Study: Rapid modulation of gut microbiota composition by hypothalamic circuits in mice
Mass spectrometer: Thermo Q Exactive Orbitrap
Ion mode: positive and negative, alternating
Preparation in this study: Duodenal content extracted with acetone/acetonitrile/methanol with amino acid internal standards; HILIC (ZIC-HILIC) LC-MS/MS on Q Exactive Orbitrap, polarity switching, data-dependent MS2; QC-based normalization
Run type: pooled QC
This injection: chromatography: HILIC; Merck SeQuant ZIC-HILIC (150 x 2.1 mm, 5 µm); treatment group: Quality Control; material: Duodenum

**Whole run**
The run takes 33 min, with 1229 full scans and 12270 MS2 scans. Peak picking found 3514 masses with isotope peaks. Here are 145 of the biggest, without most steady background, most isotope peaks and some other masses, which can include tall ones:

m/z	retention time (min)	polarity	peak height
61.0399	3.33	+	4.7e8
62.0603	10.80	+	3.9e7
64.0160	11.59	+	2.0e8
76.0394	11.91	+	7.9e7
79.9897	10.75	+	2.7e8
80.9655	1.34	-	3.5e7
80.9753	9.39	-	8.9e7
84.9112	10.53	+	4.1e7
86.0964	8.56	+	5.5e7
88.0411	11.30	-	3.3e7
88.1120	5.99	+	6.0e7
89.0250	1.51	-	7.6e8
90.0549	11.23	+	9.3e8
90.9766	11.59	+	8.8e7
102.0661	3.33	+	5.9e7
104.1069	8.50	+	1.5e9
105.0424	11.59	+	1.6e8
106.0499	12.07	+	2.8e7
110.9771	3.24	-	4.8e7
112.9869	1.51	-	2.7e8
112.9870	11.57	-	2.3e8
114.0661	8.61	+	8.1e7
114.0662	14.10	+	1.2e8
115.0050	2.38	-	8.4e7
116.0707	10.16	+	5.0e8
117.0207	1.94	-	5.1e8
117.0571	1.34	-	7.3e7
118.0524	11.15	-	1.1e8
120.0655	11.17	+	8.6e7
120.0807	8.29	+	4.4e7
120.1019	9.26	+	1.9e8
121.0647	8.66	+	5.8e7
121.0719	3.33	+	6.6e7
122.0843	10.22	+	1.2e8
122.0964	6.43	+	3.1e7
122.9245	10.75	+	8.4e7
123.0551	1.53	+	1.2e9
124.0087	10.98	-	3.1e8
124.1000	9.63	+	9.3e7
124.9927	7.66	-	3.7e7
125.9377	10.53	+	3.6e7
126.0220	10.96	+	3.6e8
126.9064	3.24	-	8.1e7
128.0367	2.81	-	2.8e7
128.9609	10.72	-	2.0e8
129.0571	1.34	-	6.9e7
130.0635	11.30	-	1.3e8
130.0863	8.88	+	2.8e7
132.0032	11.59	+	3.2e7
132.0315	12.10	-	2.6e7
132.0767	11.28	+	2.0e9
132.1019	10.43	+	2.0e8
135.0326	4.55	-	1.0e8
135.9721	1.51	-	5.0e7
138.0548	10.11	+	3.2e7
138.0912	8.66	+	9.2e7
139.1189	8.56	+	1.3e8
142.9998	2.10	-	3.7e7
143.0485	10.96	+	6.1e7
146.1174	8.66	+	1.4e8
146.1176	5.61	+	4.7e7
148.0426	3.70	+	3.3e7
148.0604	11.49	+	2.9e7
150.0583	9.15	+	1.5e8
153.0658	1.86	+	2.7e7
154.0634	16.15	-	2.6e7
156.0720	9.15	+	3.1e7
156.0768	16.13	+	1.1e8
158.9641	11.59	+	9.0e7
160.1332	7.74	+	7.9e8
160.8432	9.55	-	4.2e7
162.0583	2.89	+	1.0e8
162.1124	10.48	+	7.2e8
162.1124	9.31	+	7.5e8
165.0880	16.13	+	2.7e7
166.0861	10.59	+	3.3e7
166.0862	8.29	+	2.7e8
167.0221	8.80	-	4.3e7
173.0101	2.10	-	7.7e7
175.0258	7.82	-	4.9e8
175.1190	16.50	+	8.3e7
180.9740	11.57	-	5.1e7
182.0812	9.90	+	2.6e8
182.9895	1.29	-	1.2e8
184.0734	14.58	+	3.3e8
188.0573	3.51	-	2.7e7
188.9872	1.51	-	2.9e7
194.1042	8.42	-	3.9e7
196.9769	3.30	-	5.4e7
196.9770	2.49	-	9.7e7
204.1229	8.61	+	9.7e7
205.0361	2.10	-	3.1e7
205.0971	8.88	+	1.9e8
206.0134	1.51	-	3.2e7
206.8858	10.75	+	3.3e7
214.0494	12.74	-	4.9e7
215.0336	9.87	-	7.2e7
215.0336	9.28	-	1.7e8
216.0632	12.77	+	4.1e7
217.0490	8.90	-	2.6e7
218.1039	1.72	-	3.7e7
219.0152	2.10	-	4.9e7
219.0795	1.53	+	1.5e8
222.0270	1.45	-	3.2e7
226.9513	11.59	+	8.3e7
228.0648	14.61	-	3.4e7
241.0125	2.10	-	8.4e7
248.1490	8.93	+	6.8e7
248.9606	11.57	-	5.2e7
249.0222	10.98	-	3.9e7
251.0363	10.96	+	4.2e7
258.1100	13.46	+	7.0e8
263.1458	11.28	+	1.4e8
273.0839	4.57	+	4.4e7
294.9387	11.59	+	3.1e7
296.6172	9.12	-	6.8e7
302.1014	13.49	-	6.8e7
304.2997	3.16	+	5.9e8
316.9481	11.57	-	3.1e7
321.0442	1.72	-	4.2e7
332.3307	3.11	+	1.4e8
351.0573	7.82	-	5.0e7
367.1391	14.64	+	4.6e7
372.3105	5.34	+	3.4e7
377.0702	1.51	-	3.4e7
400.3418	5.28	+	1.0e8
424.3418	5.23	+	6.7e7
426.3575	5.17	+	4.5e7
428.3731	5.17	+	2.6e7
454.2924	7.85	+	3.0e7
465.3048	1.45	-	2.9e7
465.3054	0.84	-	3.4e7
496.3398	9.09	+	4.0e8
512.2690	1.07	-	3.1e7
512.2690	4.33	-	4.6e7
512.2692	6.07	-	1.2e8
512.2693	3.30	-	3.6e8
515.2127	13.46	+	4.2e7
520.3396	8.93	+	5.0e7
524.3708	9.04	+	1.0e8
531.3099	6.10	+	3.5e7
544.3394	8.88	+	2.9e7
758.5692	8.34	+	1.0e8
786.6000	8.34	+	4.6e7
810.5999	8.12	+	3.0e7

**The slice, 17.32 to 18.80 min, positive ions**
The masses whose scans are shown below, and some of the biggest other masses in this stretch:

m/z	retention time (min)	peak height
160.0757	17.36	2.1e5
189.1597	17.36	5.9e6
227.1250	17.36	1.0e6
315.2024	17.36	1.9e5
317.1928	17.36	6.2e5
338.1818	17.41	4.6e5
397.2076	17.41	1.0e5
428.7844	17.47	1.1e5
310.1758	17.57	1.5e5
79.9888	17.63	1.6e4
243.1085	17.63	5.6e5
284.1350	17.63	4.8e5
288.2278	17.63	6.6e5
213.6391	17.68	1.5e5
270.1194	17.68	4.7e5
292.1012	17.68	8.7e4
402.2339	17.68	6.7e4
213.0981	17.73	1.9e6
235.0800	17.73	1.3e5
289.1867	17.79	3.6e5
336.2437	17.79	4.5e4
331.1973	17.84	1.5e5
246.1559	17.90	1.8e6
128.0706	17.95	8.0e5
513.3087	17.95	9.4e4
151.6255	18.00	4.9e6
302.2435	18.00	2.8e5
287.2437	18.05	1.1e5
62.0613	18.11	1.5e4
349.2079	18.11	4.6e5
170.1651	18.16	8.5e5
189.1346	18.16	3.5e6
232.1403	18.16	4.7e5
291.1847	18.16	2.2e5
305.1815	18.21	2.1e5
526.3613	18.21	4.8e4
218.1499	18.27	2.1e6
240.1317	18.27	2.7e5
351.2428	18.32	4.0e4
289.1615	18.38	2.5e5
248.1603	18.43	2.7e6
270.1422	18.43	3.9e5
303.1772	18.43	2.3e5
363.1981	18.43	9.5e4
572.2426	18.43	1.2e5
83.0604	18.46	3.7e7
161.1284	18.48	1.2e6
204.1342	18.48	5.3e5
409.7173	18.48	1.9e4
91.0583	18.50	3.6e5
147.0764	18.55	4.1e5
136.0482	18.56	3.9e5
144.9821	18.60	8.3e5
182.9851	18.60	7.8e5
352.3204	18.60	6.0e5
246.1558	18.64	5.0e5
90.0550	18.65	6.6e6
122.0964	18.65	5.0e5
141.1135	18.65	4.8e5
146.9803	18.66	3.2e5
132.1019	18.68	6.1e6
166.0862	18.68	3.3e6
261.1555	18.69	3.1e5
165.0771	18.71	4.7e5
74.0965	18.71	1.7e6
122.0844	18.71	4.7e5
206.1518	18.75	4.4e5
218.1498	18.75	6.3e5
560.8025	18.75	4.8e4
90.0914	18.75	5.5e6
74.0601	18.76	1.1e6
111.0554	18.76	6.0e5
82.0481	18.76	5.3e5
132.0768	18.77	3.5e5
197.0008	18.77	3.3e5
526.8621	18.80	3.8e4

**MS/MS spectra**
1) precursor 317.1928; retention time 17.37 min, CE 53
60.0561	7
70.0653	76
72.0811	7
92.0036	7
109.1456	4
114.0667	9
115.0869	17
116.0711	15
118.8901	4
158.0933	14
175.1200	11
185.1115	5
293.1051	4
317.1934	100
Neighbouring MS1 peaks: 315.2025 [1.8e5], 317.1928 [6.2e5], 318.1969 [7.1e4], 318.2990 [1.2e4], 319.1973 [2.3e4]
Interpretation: Likely formula C12H24N6O4 ([M+H]+, ion C12H25N6O4+). Estimated probability 0.97.
Peak assignments: 317.1934 precursor; 175.1200 C6H15N4O2+ (C6H10N2O2 lost); 158.0933 C6H12N3O2+ (C6H13N3O2 lost); 116.0711 C5H10NO2+; 115.0869 C5H11N2O+; 114.0667 C4H8N3O+; 72.0811 C4H10N+; 70.0653 C4H8N+
Chance of each structure for C12H24N6O4 [M+H]+: alanylalanylarginine, CC(N)C(=O)NC(C)C(=O)NC(CCCN=C(N)N)C(=O)O 0.39; something else 0.61

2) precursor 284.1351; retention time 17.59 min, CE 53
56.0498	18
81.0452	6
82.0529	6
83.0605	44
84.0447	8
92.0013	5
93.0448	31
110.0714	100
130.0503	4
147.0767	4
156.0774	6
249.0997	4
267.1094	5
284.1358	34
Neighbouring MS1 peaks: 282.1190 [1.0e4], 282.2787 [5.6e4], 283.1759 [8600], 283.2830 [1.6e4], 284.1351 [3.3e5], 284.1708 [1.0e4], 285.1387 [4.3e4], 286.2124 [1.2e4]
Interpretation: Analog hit: Carnosine | NCCC(=O)NC(Cc1c[nH]cn1)C(=O)O | [M+H]+ | delta +57.0215 | +C2H3NO. Ion C11H18N5O4+, neutral C11H17N5O4. Treat the relationship as a lead only.
Peak assignments: 284.1358 precursor; 267.1094 C11H15N4O4+ (NH3 lost); 156.0774 C6H10N3O2+ (C5H8N2O2 lost); 110.0714 C5H8N3+ (C6H10N2O4 lost); 93.0448 C5H5N2+ (C6H13N3O4 lost); 83.0605 C4H7N2+; 81.0452 C4H5N2+; 56.0498 C3H6N+

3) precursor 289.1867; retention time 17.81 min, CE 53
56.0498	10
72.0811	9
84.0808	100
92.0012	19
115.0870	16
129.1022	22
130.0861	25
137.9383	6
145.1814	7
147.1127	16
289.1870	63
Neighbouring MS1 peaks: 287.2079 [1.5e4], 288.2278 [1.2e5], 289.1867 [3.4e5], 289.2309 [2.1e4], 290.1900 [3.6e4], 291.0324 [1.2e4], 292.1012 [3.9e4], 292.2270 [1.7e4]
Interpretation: Likely formula C12H24N4O4 ([M+H]+, ion C12H25N4O4+). Estimated probability 0.96.
Peak assignments: 289.1870 precursor; 147.1127 C6H15N2O2+ (C6H10N2O2 lost); 130.0861 C6H12NO2+ (C6H13N3O2 lost); 129.1022 C6H13N2O+ (C6H12N2O3 lost); 115.0870 C5H11N2O+ (C7H14N2O3 lost); 92.0012 C4N2O+•; 84.0808 C5H10N+; 72.0811 C4H10N+; 56.0498 C3H6N+
Chance of each structure for C12H24N4O4 [M+H]+: alanylalanyllysine, CC(N)C(=O)NC(C)C(=O)NC(CCCCN)C(=O)O 0.42; something else 0.58

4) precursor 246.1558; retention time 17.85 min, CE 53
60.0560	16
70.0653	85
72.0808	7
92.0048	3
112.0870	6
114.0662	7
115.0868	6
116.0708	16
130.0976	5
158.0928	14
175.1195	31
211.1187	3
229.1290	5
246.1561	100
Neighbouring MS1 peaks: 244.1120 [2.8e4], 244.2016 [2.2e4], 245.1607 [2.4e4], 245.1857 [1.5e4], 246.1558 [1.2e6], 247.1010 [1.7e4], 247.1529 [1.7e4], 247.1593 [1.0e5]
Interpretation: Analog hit: Valylarginine | CC(C)C(N)C(=O)NC(CCCN=C(N)N)C(=O)O | [M+H]+ | delta -28.0313 | -C2H4. Ion C9H20N5O3+, neutral C9H19N5O3. The link is tentative.
Peak assignments: 246.1561 precursor; 229.1290 C9H17N4O3+ (NH3 lost); 211.1187 C9H15N4O2+ (H2O + NH3 lost); 175.1195 C6H15N4O2+ (C3H5NO lost); 158.0928 C6H12N3O2+ (C3H8N2O lost); 130.0976 C5H12N3O+ (C4H8N2O2 lost); 116.0708 C5H10NO2+ (C4H10N4O lost); 115.0868 C5H11N2O+ (C4H9N3O2 lost); 114.0662 C4H8N3O+ (C5H12N2O2 lost); 112.0870 C5H10N3+ (C4H10N2O3 lost); 72.0808 C4H10N+ (C5H10N4O3 lost); 70.0653 C4H8N+ (C5H12N4O3 lost)

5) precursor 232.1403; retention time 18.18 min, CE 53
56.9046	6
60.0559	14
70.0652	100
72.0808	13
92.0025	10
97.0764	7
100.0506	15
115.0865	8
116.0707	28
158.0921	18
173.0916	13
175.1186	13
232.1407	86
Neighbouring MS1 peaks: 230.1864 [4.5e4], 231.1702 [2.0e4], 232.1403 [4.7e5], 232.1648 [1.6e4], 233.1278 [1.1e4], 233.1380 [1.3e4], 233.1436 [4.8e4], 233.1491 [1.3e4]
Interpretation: Likely formula C8H17N5O3 ([M+H]+, ion C8H18N5O3+). Estimated probability 0.94.
Peak assignments: 232.1407 precursor; 175.1186 C6H15N4O2+ (C2H3NO lost); 173.0916 C7H13N2O3+ (CH5N3 lost); 158.0921 C6H12N3O2+ (C2H6N2O lost); 116.0707 C5H10NO2+ (C3H8N4O lost); 115.0865 C5H11N2O+ (C3H7N3O2 lost); 100.0506 C3H6N3O+ (C5H12N2O2 lost); 97.0764 C5H9N2+ (C3H9N3O3 lost); 72.0808 C4H10N+ (C4H8N4O3 lost); 70.0652 C4H8N+ (C4H10N4O3 lost)

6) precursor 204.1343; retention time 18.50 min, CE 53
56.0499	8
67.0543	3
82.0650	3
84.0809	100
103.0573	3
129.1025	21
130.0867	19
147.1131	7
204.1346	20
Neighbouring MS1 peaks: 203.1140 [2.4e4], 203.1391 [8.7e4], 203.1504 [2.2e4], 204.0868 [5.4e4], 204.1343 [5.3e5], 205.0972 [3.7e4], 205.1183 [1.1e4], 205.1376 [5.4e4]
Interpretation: The ion is C8H18N3O3+. Estimated probability 1.00. Likely class: Carboxylic acids and derivatives.
Peak assignments: 204.1346 precursor; 147.1131 C6H15N2O2+ (C2H3NO lost); 130.0867 C6H12NO2+ (C2H6N2O lost); 129.1025 C6H13N2O+ (C2H5NO2 lost); 84.0809 C5H10N+ (C3H8N2O3 lost); 56.0499 C3H6N+ (C5H12N2O3 lost)

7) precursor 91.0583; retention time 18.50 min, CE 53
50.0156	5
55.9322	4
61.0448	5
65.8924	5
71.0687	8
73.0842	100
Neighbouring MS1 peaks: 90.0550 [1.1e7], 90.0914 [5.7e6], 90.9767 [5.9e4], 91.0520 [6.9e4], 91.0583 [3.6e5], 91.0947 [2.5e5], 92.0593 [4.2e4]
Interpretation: The ion is C3H8NO2+. The selected precursor is its M+1 isotope peak. The spectrum may be mixed.

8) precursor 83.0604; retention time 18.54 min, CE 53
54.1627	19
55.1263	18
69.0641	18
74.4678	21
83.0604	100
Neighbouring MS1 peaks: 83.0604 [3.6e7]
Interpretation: The ion is C4H7N2+. This scan alone may not settle the call.

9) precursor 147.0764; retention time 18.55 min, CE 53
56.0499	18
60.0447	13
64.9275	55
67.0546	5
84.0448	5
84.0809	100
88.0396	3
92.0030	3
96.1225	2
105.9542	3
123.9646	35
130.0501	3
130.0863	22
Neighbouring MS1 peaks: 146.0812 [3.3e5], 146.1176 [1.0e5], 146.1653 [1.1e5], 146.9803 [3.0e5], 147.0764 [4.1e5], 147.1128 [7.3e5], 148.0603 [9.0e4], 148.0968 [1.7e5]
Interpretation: The ion is C5H11N2O3+. The spectrum may be mixed.

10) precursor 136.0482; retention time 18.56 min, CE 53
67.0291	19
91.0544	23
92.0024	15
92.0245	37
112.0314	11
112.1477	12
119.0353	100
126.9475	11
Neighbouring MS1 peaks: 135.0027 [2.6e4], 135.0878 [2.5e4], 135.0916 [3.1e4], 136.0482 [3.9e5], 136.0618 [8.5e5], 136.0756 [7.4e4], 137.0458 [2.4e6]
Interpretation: The ion is C4H7N3NaO+. This ion alone may not settle the call. The spectrum may be mixed.

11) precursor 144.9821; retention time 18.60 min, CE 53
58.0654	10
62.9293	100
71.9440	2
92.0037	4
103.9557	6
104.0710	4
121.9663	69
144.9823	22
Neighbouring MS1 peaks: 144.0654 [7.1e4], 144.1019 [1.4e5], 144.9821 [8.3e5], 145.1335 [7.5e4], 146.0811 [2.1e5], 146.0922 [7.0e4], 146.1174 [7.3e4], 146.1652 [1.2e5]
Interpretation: Reads as inorganic or metal-containing ion. Estimated probability 0.80.

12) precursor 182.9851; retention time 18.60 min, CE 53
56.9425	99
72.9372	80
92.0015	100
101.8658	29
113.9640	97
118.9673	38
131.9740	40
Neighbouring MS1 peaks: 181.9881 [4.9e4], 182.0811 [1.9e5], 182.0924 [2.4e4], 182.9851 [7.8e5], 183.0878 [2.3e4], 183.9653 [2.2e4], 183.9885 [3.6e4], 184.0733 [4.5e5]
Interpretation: Reads as inorganic or metal-containing ion. Estimated probability 0.80.

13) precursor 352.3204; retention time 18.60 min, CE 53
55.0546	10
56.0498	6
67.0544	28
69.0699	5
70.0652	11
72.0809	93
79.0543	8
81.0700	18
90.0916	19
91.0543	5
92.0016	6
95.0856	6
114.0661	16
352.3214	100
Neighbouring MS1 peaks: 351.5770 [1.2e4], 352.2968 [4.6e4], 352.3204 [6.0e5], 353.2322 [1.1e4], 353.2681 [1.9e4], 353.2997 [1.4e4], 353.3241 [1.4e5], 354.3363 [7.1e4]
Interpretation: [M+H]+ of C22H41NO2; a weak lead is 2-(dimethylamino)ethyl (9Z,12Z)-octadeca-9,12-dienoate, CCCCCC=CCC=CCCCCCCCC(=O)OCCN(C)C or something close to it. Estimated probability 0.56.
Peak assignments: 352.3214 precursor; 95.0856 C7H11+; 91.0543 C7H7+; 90.0916 C4H12NO+; 81.0700 C6H9+; 79.0543 C6H7+; 72.0809 C4H10N+; 70.0652 C4H8N+; 69.0699 C5H9+; 67.0544 C5H7+; 56.0498 C3H6N+; 55.0546 C4H7+

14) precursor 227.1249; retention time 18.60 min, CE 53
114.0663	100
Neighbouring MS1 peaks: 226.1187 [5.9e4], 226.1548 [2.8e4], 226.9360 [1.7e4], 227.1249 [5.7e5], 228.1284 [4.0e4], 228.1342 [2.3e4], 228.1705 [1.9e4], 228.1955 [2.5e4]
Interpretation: The ion is C8H15N6O2+. This scan alone may not settle the call. Estimated probability 0.97.
Peak assignments: 114.0663 C4H8N3O+ (C4H7N3O lost)

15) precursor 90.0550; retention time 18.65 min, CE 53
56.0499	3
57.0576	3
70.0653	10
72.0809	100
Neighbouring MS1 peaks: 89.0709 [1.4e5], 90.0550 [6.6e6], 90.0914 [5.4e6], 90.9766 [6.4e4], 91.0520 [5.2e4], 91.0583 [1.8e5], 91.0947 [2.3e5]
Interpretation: The ion is C3H8NO2+. Some main peaks are unassigned, so the spectrum may be mixed.

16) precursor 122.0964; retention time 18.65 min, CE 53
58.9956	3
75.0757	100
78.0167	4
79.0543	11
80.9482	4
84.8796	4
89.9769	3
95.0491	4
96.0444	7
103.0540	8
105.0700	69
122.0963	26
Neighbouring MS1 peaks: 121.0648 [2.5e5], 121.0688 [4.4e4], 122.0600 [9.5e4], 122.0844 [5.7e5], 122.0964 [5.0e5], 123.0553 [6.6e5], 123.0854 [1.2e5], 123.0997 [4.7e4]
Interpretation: The ion is C8H12N+. The spectrum may be mixed.

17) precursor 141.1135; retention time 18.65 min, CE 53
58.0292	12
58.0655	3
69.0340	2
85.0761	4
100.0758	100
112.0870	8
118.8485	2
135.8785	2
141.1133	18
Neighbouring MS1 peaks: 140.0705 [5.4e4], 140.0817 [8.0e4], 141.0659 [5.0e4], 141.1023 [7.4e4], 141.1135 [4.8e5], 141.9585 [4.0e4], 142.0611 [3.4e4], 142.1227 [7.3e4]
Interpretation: The ion is C6H13N4+.

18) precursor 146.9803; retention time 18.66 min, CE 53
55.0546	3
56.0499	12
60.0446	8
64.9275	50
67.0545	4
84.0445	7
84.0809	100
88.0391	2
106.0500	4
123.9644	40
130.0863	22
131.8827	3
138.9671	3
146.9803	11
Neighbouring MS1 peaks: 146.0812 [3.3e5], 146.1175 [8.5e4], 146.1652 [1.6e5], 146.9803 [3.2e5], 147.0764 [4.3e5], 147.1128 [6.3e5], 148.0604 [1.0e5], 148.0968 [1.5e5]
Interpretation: Unassigned. The spectrum may be mixed.

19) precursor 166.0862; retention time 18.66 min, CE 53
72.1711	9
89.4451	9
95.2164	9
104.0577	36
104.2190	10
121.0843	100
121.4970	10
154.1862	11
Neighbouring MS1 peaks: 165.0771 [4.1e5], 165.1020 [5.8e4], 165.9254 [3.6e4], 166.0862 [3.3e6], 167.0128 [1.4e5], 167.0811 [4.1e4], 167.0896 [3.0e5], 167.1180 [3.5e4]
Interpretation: Tentative composition C9H12NO2+. Some main peaks are unassigned, so the spectrum may be mixed.

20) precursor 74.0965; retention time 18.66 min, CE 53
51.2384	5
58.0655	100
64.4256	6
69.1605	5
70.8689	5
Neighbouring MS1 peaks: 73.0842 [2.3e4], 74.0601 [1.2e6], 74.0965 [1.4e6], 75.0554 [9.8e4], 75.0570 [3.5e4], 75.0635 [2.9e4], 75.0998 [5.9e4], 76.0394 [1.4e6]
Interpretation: Likely formula C4H11N ([M+H]+, ion C4H12N+). This scan alone may not settle the call. Estimated probability 0.71.
Peak assignments: 58.0655 C3H8N+ (CH4 lost)
Chance of each structure for C4H11N [M+H]+: N-Butylamine, CCCCN 0.29; Isobutylamine, CC(C)CN 0.13; N-methylpropylamine, CCCNC 0.10; something else 0.48

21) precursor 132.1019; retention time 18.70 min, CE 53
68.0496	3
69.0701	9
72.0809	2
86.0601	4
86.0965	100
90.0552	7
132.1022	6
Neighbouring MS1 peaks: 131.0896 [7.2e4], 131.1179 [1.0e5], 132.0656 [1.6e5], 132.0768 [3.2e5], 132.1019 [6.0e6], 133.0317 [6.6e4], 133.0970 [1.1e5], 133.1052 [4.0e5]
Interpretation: [M+H]+ of C6H13NO2; a weak lead is Leucine, CC(C)CC(N)C(=O)O or something close to it. Estimated probability 0.54.
Peak assignments: 132.1022 precursor; 90.0552 C3H8NO2+ (C3H6 lost); 86.0965 C5H12N+ (CH2O2 lost); 86.0601 C4H8NO+ (C2H6O lost); 69.0701 C5H9+ (CH5NO2 lost)

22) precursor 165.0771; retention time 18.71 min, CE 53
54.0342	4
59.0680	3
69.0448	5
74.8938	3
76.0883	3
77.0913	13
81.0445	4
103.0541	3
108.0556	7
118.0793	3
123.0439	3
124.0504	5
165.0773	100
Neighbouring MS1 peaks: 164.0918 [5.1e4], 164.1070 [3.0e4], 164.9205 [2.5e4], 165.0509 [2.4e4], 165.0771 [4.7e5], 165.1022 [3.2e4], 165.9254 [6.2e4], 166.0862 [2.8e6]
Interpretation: Tentative composition C7H9N4O+.

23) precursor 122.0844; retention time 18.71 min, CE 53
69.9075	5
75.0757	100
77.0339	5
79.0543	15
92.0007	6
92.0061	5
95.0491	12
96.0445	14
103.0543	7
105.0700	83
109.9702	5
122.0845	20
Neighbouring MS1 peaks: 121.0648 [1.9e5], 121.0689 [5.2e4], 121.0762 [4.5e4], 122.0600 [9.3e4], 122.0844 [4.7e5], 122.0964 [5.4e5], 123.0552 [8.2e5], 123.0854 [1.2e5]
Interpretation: Low-mass fragments fit 79.0543 C6H7+. The spectrum may be mixed.

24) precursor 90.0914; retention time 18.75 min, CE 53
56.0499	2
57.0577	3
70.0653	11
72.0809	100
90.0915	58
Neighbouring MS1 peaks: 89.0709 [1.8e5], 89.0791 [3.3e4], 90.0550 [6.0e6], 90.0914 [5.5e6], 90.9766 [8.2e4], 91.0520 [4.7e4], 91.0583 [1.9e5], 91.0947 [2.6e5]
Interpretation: [M+H]+ of C4H11NO, probably Dimethylethanolamine, CN(C)CCO. Estimated probability 0.77. Likely class: Organonitrogen compounds. The spectrum may be mixed.
Peak assignments: 90.0915 precursor; 72.0809 C4H10N+ (H2O lost)
Chance of each structure for C4H11NO [M+H]+: Dimethylethanolamine, CN(C)CCO 0.77; something else 0.23

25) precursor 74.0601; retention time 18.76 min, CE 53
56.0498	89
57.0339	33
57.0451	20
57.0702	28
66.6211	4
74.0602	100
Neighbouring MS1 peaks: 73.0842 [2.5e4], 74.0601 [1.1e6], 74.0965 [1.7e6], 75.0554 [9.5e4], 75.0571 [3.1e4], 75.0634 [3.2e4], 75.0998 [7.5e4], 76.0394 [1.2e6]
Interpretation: Likely formula C3H7NO ([M+H]+, ion C3H8NO+). Estimated probability 0.90. The spectrum may be mixed.
Peak assignments: 74.0602 precursor; 57.0339 C3H5O+ (NH3 lost); 56.0498 C3H6N+ (H2O lost)
Chance of each structure for C3H7NO [M+H]+: Aminoacetone, CC(=O)CN 0.32; something else 0.68

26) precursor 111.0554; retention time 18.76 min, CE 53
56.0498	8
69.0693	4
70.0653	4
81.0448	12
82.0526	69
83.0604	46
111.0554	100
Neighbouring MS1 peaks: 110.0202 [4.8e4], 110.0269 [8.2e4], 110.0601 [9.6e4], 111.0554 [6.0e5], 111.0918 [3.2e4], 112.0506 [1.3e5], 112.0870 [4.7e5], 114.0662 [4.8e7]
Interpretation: [M+H]+ of C5H6N2O, probably Imidazole-4-acetaldehyde, O=CCc1c[nH]cn1. Estimated probability 0.82.
Peak assignments: 111.0554 precursor; 83.0604 C4H7N2+ (CO lost); 81.0448 C4H5N2+ (CH2O lost); 56.0498 C3H6N+ (C2HNO lost)
Chance of each structure for C5H6N2O [M+H]+: Imidazole-4-acetaldehyde, O=CCc1c[nH]cn1 0.82; something else 0.18

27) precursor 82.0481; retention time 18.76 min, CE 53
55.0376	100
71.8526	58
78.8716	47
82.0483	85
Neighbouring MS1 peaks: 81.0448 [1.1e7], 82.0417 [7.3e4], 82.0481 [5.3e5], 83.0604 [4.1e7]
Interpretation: The ion is C4H5N2+. The selected precursor is its M+1 isotope peak.

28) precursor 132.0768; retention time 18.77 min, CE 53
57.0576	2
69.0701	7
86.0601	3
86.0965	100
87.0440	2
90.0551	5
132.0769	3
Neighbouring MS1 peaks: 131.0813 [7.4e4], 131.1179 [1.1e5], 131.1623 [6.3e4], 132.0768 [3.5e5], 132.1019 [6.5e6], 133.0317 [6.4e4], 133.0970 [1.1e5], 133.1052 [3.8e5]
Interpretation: The ion is C4H10N3O2+. Some main peaks are unassigned, so the spectrum may be mixed. The spectrum may be mixed.

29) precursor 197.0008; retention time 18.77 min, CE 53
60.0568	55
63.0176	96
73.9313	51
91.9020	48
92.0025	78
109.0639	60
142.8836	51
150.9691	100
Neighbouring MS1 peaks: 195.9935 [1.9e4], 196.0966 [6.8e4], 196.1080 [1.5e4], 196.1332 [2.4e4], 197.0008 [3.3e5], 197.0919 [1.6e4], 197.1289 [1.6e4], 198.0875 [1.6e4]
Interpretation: Reads as inorganic or metal-containing ion. This scan alone may not settle the call. Estimated probability 0.78.

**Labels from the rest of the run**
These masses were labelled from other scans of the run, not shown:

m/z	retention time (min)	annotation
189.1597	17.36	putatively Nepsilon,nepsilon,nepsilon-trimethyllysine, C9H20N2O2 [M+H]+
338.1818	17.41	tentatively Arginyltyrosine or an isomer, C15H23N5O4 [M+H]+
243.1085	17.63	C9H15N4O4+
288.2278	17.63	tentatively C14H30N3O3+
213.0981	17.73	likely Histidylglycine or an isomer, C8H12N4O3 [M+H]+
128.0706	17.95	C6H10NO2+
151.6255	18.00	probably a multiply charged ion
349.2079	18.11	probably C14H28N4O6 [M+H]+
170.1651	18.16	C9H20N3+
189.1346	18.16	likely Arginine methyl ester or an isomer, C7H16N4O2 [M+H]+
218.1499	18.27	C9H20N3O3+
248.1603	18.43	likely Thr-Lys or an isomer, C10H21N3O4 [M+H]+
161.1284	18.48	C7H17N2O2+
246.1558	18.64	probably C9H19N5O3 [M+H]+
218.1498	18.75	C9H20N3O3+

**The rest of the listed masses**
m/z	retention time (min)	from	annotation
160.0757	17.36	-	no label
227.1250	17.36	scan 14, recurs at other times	probably C8H15N6O2+ (perhaps background, or a peak's tail)
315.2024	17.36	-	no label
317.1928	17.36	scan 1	probably C12H24N6O4 [M+H]+
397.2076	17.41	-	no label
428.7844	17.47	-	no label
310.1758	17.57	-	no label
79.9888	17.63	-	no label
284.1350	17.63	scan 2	probably C11H17N5O4 [M+H]+
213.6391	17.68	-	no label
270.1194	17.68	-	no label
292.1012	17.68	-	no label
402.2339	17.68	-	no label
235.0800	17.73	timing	probably [M+Na]+ of the molecule that gives 213.0981 (likely Histidylglycine or an isomer)
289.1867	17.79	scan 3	probably C12H24N4O4 [M+H]+
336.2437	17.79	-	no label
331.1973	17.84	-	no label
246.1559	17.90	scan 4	probably C9H19N5O3 [M+H]+
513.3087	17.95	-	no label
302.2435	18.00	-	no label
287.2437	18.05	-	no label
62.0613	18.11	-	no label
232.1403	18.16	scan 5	probably C8H17N5O3 [M+H]+
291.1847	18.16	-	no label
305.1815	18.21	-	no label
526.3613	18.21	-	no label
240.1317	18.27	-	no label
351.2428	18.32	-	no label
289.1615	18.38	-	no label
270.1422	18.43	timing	probably [M+Na]+ of the molecule that gives 248.1603 (likely Thr-Lys or an isomer)
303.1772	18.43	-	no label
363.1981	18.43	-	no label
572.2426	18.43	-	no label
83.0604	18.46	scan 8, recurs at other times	probably C4H7N2+ (perhaps background, or a peak's tail)
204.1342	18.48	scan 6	C8H18N3O3+
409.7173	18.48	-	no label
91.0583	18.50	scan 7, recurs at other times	perhaps an isotope peak of C3H8NO2+ (perhaps background, or a peak's tail)
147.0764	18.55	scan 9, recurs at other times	probably C5H11N2O3+ (the spectrum may be mixed) (perhaps background, or a peak's tail)
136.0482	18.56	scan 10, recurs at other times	probably C4H7N3NaO+ (the spectrum may be mixed) (perhaps background, or a peak's tail)
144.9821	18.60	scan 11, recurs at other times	probably an inorganic or metal-containing ion (perhaps background, or a peak's tail)
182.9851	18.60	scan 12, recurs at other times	probably an inorganic or metal-containing ion (perhaps background, or a peak's tail)
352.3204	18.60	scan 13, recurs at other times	tentatively 2-(dimethylamino)ethyl (9Z,12Z)-octadeca-9,12-dienoate or an isomer, C22H41NO2 [M+H]+ (perhaps background, or a peak's tail)
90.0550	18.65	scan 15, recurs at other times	probably C3H8NO2+ (the spectrum may be mixed) (perhaps background, or a peak's tail)
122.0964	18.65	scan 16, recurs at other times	probably C8H12N+ (the spectrum may be mixed) (perhaps background, or a peak's tail)
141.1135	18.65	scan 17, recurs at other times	probably C6H13N4+ (perhaps background, or a peak's tail)
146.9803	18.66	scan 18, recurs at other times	no label (perhaps background, or a peak's tail)
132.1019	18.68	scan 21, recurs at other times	tentatively Leucine or an isomer, C6H13NO2 [M+H]+ (perhaps background, or a peak's tail)
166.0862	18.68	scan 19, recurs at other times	tentatively C9H12NO2+ (the spectrum may be mixed) (perhaps background, or a peak's tail)
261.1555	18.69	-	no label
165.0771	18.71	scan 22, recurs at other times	tentatively C7H9N4O+ (perhaps background, or a peak's tail)
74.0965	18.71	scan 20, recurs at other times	probably C4H11N [M+H]+ (perhaps background, or a peak's tail)
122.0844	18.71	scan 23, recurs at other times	no label (perhaps background, or a peak's tail)
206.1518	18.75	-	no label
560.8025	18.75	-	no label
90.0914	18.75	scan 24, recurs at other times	likely Dimethylethanolamine, C4H11NO [M+H]+ (the spectrum may be mixed) (perhaps background, or a peak's tail)
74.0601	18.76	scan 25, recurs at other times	probably C3H7NO [M+H]+ (the spectrum may be mixed) (perhaps background, or a peak's tail)
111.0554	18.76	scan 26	likely Imidazole-4-acetaldehyde, C5H6N2O [M+H]+
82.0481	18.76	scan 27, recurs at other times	perhaps an isotope peak of C4H5N2+ (perhaps background, or a peak's tail)
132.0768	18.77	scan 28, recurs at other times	probably C4H10N3O2+ (the spectrum may be mixed) (perhaps background, or a peak's tail)
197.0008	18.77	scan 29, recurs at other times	probably an inorganic or metal-containing ion (perhaps background, or a peak's tail)
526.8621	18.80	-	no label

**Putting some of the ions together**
- At 17.73 min, 2 masses probably come from one molecule, likely Histidylglycine or an isomer (C8H12N4O3): 213.0981 [M+H]+ and 235.0800 [M+Na]+.
- At 18.43 min, 2 masses probably come from one molecule, likely Thr-Lys or an isomer (C10H21N3O4): 248.1603 [M+H]+ and 270.1422 [M+Na]+.